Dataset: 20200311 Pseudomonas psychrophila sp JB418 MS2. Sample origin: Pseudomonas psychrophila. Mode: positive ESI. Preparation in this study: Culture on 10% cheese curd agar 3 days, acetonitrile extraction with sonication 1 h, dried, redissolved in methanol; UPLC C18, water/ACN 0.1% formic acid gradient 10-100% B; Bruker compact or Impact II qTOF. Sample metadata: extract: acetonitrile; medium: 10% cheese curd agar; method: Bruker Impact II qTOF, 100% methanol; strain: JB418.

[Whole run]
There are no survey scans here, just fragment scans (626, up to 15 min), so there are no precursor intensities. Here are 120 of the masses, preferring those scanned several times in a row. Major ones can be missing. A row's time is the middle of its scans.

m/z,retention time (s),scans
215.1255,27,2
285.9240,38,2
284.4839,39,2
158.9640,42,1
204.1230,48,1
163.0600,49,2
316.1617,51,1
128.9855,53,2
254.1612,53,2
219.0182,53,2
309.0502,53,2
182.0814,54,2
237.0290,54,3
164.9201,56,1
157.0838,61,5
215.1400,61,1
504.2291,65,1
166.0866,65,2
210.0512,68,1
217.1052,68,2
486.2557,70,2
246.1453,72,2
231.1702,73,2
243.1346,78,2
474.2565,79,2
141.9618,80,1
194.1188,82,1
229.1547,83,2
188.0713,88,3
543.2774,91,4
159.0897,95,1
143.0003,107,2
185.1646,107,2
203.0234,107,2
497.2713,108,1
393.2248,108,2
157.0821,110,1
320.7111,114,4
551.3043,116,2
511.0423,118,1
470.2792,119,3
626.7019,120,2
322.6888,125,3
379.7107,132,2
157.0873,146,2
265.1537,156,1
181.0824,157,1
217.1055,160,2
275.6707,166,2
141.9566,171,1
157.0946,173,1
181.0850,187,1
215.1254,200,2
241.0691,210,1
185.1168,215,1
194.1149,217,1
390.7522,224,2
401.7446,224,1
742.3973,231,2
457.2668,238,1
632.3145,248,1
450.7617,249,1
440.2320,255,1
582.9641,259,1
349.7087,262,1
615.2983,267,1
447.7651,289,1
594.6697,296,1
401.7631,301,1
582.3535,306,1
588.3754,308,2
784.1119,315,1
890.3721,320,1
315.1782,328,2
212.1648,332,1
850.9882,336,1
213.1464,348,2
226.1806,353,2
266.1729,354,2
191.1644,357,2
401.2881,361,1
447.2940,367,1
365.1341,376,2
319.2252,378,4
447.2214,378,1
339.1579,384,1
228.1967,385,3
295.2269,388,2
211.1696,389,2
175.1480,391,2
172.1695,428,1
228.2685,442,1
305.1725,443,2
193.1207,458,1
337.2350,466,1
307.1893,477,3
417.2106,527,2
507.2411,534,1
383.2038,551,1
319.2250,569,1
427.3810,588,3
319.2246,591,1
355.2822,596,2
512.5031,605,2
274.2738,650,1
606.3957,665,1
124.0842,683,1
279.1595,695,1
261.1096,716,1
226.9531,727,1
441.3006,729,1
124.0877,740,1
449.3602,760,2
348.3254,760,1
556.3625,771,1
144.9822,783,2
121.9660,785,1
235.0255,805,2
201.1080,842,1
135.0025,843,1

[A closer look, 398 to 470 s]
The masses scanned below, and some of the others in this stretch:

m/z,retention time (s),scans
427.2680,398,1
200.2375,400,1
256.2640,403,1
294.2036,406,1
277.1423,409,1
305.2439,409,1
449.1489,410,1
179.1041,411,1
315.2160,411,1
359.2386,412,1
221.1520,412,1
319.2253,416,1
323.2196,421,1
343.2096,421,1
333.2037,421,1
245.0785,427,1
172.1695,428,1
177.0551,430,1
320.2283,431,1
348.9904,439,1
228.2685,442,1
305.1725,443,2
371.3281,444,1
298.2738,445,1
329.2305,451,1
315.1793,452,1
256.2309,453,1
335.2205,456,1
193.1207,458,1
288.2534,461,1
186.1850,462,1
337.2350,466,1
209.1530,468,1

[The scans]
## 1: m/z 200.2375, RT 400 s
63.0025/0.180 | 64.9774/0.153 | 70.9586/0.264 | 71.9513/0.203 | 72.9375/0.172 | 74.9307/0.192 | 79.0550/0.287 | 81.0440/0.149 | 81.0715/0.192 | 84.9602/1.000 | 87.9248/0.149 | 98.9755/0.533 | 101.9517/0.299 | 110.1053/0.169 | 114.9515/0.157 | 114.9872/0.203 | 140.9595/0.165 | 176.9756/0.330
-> Tentative composition C13H30N+. Some main peaks are unassigned, so the spectrum may be mixed.

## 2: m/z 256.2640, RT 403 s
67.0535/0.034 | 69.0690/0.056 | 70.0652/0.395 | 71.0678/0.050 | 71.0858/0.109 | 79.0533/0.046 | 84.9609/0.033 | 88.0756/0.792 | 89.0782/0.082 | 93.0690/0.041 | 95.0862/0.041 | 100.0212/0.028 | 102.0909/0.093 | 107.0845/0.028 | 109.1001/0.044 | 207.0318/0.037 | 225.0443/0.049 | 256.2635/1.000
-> C16H34NO+; most likely C16H33NO as [M+H]+. No structure assigned.
Peaks:
  256.2635: C16H34NO+ precursor
  109.1001: C8H13+
  102.0909: C5H12NO+
  95.0862: C7H11+
  93.0690: C7H9+
  88.0756: C4H10NO+
  79.0533: C6H7+
  71.0858: C5H11+
  70.0652: C4H8N+
  69.0690: C5H9+
  67.0535: C5H7+

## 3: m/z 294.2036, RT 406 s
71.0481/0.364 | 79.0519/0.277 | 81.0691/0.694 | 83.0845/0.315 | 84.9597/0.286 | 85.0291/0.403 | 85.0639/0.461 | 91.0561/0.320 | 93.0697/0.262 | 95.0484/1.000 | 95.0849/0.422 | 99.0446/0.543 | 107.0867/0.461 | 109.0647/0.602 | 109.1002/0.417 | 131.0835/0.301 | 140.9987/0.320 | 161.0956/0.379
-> Fragments with one fitting formula: 99.0446 C5H7O2+, 95.0849 C7H11+, 93.0697 C7H9+, 85.0291 C4H5O2+, 83.0845 C6H11+, 81.0691 C6H9+.

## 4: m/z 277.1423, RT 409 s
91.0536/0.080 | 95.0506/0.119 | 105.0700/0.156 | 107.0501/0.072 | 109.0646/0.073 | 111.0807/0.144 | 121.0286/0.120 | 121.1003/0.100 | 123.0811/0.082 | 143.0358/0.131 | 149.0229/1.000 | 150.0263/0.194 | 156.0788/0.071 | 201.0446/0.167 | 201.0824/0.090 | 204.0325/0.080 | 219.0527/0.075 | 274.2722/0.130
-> Fragments with one fitting formula: 123.0811 C8H11O+, 107.0501 C7H7O+, 105.0700 C8H9+, 91.0536 C7H7+. Candidate ion formulas, none certain: C16H21O4+ 0.33.

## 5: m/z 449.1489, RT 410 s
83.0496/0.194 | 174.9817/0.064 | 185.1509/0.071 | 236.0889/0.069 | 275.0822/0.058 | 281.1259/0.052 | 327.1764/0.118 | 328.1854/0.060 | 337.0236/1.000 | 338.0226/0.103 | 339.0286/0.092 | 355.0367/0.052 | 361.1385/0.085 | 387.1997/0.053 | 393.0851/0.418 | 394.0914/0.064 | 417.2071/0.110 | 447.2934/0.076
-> Mass differences fit C4H8 to 393.0851. Fragments with one fitting formula: 83.0496 C5H7O+. Candidate ion formulas, none certain: C20H25N4O6S+ 0.17.

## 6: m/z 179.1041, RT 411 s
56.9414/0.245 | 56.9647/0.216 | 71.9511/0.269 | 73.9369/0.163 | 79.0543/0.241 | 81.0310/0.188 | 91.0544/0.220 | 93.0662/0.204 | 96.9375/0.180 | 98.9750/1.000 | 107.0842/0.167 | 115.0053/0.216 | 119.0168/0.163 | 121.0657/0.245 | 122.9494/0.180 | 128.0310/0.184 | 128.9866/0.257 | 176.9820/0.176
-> No annotation.

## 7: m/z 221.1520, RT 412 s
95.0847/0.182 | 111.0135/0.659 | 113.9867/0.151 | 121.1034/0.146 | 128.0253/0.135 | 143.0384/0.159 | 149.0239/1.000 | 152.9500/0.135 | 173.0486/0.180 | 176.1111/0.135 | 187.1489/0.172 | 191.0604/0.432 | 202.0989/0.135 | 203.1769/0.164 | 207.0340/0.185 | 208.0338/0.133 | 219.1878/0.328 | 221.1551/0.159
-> Unknown.

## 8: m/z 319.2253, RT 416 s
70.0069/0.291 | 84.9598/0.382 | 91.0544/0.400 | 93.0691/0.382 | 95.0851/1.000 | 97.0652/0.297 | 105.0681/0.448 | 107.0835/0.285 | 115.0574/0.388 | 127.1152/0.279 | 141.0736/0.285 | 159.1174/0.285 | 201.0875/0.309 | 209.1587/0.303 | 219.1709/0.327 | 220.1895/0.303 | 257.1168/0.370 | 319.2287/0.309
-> Fragments with one fitting formula: 159.1174 C12H15+, 97.0652 C6H9O+, 95.0851 C7H11+, 91.0544 C7H7+. Possible markers: 91.0544 (benzyl or tropylium).

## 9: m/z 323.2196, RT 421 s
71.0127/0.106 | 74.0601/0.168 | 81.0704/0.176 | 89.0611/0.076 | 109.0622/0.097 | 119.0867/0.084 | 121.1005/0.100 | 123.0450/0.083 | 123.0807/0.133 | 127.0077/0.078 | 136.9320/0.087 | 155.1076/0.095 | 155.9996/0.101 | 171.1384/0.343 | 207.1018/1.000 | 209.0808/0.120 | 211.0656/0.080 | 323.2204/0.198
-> Tentative composition C14H31N2O6+. This spectrum alone may not be enough to confirm it. Some main peaks are unassigned, so the spectrum may be mixed.

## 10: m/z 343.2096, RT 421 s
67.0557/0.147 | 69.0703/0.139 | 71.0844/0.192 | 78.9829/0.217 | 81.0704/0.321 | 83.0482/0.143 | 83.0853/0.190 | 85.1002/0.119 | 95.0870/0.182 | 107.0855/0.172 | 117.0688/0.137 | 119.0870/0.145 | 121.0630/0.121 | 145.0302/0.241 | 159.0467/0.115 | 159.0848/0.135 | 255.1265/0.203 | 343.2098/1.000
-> Fragments with one fitting formula: 107.0855 C8H11+, 85.1002 C6H13+, 83.0853 C6H11+, 81.0704 C6H9+, 71.0844 C5H11+, 69.0703 C5H9+.

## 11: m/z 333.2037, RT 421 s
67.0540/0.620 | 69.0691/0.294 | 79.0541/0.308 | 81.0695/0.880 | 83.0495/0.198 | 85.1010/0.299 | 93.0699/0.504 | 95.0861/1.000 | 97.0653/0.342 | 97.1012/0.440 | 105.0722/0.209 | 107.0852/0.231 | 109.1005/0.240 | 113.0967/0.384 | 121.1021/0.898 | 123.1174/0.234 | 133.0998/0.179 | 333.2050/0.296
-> Fragments with one fitting formula: 123.1174 C9H15+, 121.1021 C9H13+, 113.0967 C7H13O+, 109.1005 C8H13+, 107.0852 C8H11+, 97.1012 C7H13+, 97.0653 C6H9O+, 95.0861 C7H11+, 93.0699 C7H9+, 85.1010 C6H13+, 83.0495 C5H7O+, 81.0695 C6H9+, 79.0541 C6H7+, 69.0691 C5H9+, 67.0540 C5H7+. Candidate ion formulas, none certain: C18H30NaO4+ 0.22.

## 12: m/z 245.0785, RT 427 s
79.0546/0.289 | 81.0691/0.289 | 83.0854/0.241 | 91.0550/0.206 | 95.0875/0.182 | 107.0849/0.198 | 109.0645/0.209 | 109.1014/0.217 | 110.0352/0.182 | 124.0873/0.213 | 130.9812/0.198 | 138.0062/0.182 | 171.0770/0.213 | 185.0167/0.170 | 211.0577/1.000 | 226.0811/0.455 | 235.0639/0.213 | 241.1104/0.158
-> C12H14NaO4+; most likely C12H14O4 as [M+Na]+. No structure assigned. Some main peaks are unassigned, so the spectrum may be mixed.

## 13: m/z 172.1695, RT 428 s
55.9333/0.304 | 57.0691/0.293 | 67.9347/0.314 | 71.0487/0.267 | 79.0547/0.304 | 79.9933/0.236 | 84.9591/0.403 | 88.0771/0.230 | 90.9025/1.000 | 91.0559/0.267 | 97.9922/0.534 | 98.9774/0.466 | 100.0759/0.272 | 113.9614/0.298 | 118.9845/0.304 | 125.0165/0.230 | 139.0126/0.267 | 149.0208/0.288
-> Tentative composition C10H22NO+. Some main peaks are unassigned, so the spectrum may be mixed.

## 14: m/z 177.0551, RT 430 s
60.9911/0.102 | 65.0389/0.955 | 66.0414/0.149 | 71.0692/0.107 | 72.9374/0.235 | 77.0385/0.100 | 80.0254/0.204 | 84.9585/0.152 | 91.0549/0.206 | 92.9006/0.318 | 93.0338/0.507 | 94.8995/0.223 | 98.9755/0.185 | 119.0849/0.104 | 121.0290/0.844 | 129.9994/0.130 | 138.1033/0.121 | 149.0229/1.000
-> C10H9O3+; most likely C10H8O3 as [M+H]+. No structure assigned.
Peaks:
  149.0229: C8H5O3+ (C2H4 lost)
  121.0290: C7H5O2+ (C3H4O lost)
  93.0338: C6H5O+ (C4H4O2 lost)
  91.0549: C7H7+ (C3H2O3 lost)
  80.0254: C5H4O+•
  77.0385: C6H5+
  65.0389: C5H5+
  60.9911: CHO3+

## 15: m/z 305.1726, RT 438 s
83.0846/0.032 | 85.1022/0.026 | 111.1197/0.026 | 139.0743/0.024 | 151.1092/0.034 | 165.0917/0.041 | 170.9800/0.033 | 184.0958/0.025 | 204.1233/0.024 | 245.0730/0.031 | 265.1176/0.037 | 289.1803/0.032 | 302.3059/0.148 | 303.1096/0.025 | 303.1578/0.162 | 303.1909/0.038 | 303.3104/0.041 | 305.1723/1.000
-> Fragments with one fitting formula: 85.1022 C6H13+, 83.0846 C6H11+.

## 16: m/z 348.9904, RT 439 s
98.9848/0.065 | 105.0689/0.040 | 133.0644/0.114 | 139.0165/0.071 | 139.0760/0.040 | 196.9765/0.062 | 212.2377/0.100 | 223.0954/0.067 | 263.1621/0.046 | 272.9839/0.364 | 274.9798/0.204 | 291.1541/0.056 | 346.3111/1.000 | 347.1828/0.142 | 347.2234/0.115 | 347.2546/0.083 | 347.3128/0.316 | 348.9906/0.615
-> Tentative composition C9H18Cl3NaO4P+. This ion alone may not settle the call. Some main peaks are unassigned, so the spectrum may be mixed.

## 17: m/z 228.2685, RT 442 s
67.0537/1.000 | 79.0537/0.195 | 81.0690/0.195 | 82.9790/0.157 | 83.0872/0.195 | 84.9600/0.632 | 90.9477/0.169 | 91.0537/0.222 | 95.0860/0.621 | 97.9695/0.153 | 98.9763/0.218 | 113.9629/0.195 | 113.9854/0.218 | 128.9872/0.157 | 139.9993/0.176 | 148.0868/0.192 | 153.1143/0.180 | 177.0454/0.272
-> Tentative composition C15H34N+. Some main peaks are unassigned, so the spectrum may be mixed.

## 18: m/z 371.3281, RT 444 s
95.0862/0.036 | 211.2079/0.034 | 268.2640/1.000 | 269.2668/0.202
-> Candidate ion formulas, none certain: C21H43N2O3+ 0.32.

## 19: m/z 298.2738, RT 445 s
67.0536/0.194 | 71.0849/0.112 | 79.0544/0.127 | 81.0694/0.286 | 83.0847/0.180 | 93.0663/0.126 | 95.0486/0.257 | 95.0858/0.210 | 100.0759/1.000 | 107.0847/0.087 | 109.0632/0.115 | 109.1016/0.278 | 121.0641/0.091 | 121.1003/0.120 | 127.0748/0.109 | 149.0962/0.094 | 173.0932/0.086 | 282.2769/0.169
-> Composition C18H36NO2+; not identified further.
Peaks:
  149.0962: C10H13O+
  127.0748: C7H11O2+
  121.1003: C9H13+
  121.0641: C8H9O+
  109.1016: C8H13+
  107.0847: C8H11+
  95.0858: C7H11+
  95.0486: C6H7O+
  83.0847: C6H11+
  81.0694: C6H9+
  79.0544: C6H7+
  71.0849: C5H11+
  67.0536: C5H7+

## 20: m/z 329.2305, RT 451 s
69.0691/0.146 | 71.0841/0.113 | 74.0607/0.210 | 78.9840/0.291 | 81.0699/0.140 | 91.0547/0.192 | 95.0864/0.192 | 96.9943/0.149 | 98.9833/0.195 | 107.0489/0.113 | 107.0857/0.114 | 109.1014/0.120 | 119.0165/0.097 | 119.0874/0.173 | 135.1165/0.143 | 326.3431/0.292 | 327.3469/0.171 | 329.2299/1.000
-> Fragments with one fitting formula: 135.1165 C10H15+, 109.1014 C8H13+, 107.0857 C8H11+, 95.0864 C7H11+, 91.0547 C7H7+, 81.0699 C6H9+, 74.0607 C3H8NO+, 69.0691 C5H9+. Possible markers: 91.0547 (benzyl or tropylium).

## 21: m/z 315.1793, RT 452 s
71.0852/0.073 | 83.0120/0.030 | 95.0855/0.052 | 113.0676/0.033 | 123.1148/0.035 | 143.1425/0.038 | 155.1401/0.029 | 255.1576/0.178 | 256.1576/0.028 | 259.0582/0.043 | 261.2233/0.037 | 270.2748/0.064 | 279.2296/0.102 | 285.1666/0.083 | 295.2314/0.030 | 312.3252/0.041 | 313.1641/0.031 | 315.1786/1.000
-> Mass differences fit C2H4O2 to 255.1576. Fragments with one fitting formula: 95.0855 C7H11+, 71.0852 C5H11+.

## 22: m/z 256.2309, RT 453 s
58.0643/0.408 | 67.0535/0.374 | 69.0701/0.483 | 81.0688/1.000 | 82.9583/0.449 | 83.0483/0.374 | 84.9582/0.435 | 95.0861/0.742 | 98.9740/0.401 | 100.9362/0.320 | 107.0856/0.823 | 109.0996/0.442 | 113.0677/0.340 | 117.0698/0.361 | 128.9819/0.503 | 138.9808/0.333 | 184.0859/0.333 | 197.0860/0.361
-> Unknown.

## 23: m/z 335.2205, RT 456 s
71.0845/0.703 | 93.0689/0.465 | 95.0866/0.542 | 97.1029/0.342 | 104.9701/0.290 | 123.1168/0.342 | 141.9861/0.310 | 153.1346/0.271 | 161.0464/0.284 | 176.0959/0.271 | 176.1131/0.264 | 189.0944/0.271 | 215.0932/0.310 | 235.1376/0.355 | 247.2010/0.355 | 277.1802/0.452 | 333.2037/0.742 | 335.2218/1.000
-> Tentative composition C20H31O4+. Some main peaks are unassigned, so the spectrum may be mixed.

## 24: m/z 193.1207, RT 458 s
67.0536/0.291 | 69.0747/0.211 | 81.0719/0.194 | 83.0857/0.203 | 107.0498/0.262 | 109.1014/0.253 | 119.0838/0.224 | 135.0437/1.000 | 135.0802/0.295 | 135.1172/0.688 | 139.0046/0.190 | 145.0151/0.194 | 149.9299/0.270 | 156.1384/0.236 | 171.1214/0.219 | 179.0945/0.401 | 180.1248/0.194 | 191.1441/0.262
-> Fragments with one fitting formula: 135.1172 C10H15+, 109.1014 C8H13+, 83.0857 C6H11+, 67.0536 C5H7+.

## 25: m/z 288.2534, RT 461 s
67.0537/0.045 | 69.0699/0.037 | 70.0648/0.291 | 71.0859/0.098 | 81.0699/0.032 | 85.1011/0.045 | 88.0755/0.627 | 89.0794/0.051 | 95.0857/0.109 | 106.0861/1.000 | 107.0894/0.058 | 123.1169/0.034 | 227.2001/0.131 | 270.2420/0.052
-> Lauryl diethanolamide, C16H33NO3, [M+H]+, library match (level 2). SMILES C(CCCCCCCC)CCC(=O)N(CCO)CCO Branching and double-bond position are not determined by this spectrum. Compound class: Fatty Acyls.
Peaks:
  270.2420: C16H32NO2+ (H2O lost)
  227.2001: C14H27O2+ (C2H7NO lost)
  106.0861: C4H12NO2+
  95.0857: C7H11+
  88.0755: C4H10NO+
  85.1011: C6H13+
  81.0699: C6H9+
  71.0859: C5H11+
  70.0648: C4H8N+
  69.0699: C5H9+
  67.0537: C5H7+

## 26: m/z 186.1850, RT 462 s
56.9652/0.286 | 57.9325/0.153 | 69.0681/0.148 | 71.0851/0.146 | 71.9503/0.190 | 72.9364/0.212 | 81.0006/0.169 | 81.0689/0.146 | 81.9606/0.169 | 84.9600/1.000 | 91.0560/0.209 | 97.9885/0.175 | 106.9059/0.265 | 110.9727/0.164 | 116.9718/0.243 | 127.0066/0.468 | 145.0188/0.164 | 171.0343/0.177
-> Tentative composition C11H24NO+. Some main peaks are unassigned, so the spectrum may be mixed.

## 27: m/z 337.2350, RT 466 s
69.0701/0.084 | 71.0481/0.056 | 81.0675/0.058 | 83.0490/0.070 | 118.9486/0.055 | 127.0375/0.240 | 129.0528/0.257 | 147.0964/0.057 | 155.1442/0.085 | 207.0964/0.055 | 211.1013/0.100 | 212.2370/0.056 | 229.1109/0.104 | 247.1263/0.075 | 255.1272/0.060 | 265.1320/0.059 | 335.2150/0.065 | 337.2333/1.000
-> Tentative composition C18H34NaO4+.

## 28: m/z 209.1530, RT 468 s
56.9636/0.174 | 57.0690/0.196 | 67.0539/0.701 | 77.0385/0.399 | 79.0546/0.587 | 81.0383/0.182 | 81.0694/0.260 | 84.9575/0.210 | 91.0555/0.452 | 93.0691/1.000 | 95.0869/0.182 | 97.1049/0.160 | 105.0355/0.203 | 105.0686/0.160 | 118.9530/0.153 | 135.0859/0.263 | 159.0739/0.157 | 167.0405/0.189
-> Composition C13H21O2+; not identified further. Some main peaks are unassigned, so the spectrum may be mixed.

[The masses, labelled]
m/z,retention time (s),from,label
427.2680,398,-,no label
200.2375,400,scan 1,tentatively C13H30N+ (the spectrum may be mixed)
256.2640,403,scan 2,probably C16H33NO [M+H]+
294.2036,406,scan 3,no label
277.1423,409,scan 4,no label
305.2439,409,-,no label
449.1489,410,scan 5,no label
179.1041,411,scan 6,no label
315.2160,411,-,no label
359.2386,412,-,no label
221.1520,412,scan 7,no label
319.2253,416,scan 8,no label
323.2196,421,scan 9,tentatively C14H31N2O6+ (the spectrum may be mixed)
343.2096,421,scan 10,no label
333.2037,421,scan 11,no label
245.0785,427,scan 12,probably C12H14O4 [M+Na]+ (the spectrum may be mixed)
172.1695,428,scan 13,tentatively C10H22NO+ (the spectrum may be mixed)
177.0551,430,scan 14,probably C10H8O3 [M+H]+
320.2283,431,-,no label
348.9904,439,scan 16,tentatively C9H18Cl3NaO4P+ (the spectrum may be mixed)
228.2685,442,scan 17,tentatively C15H34N+ (the spectrum may be mixed)
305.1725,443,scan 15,no label
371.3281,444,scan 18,no label
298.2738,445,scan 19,C18H36NO2+
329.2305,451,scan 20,no label
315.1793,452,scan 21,no label
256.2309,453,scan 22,no label
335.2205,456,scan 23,tentatively C20H31O4+ (the spectrum may be mixed)
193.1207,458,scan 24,no label
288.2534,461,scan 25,"putatively Lauryl diethanolamide or an isomer, C16H33NO3 [M+H]+, usually a lab contaminant"
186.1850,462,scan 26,tentatively C11H24NO+ (the spectrum may be mixed)
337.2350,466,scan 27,tentatively C18H34NaO4+
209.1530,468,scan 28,probably C13H21O2+ (the spectrum may be mixed)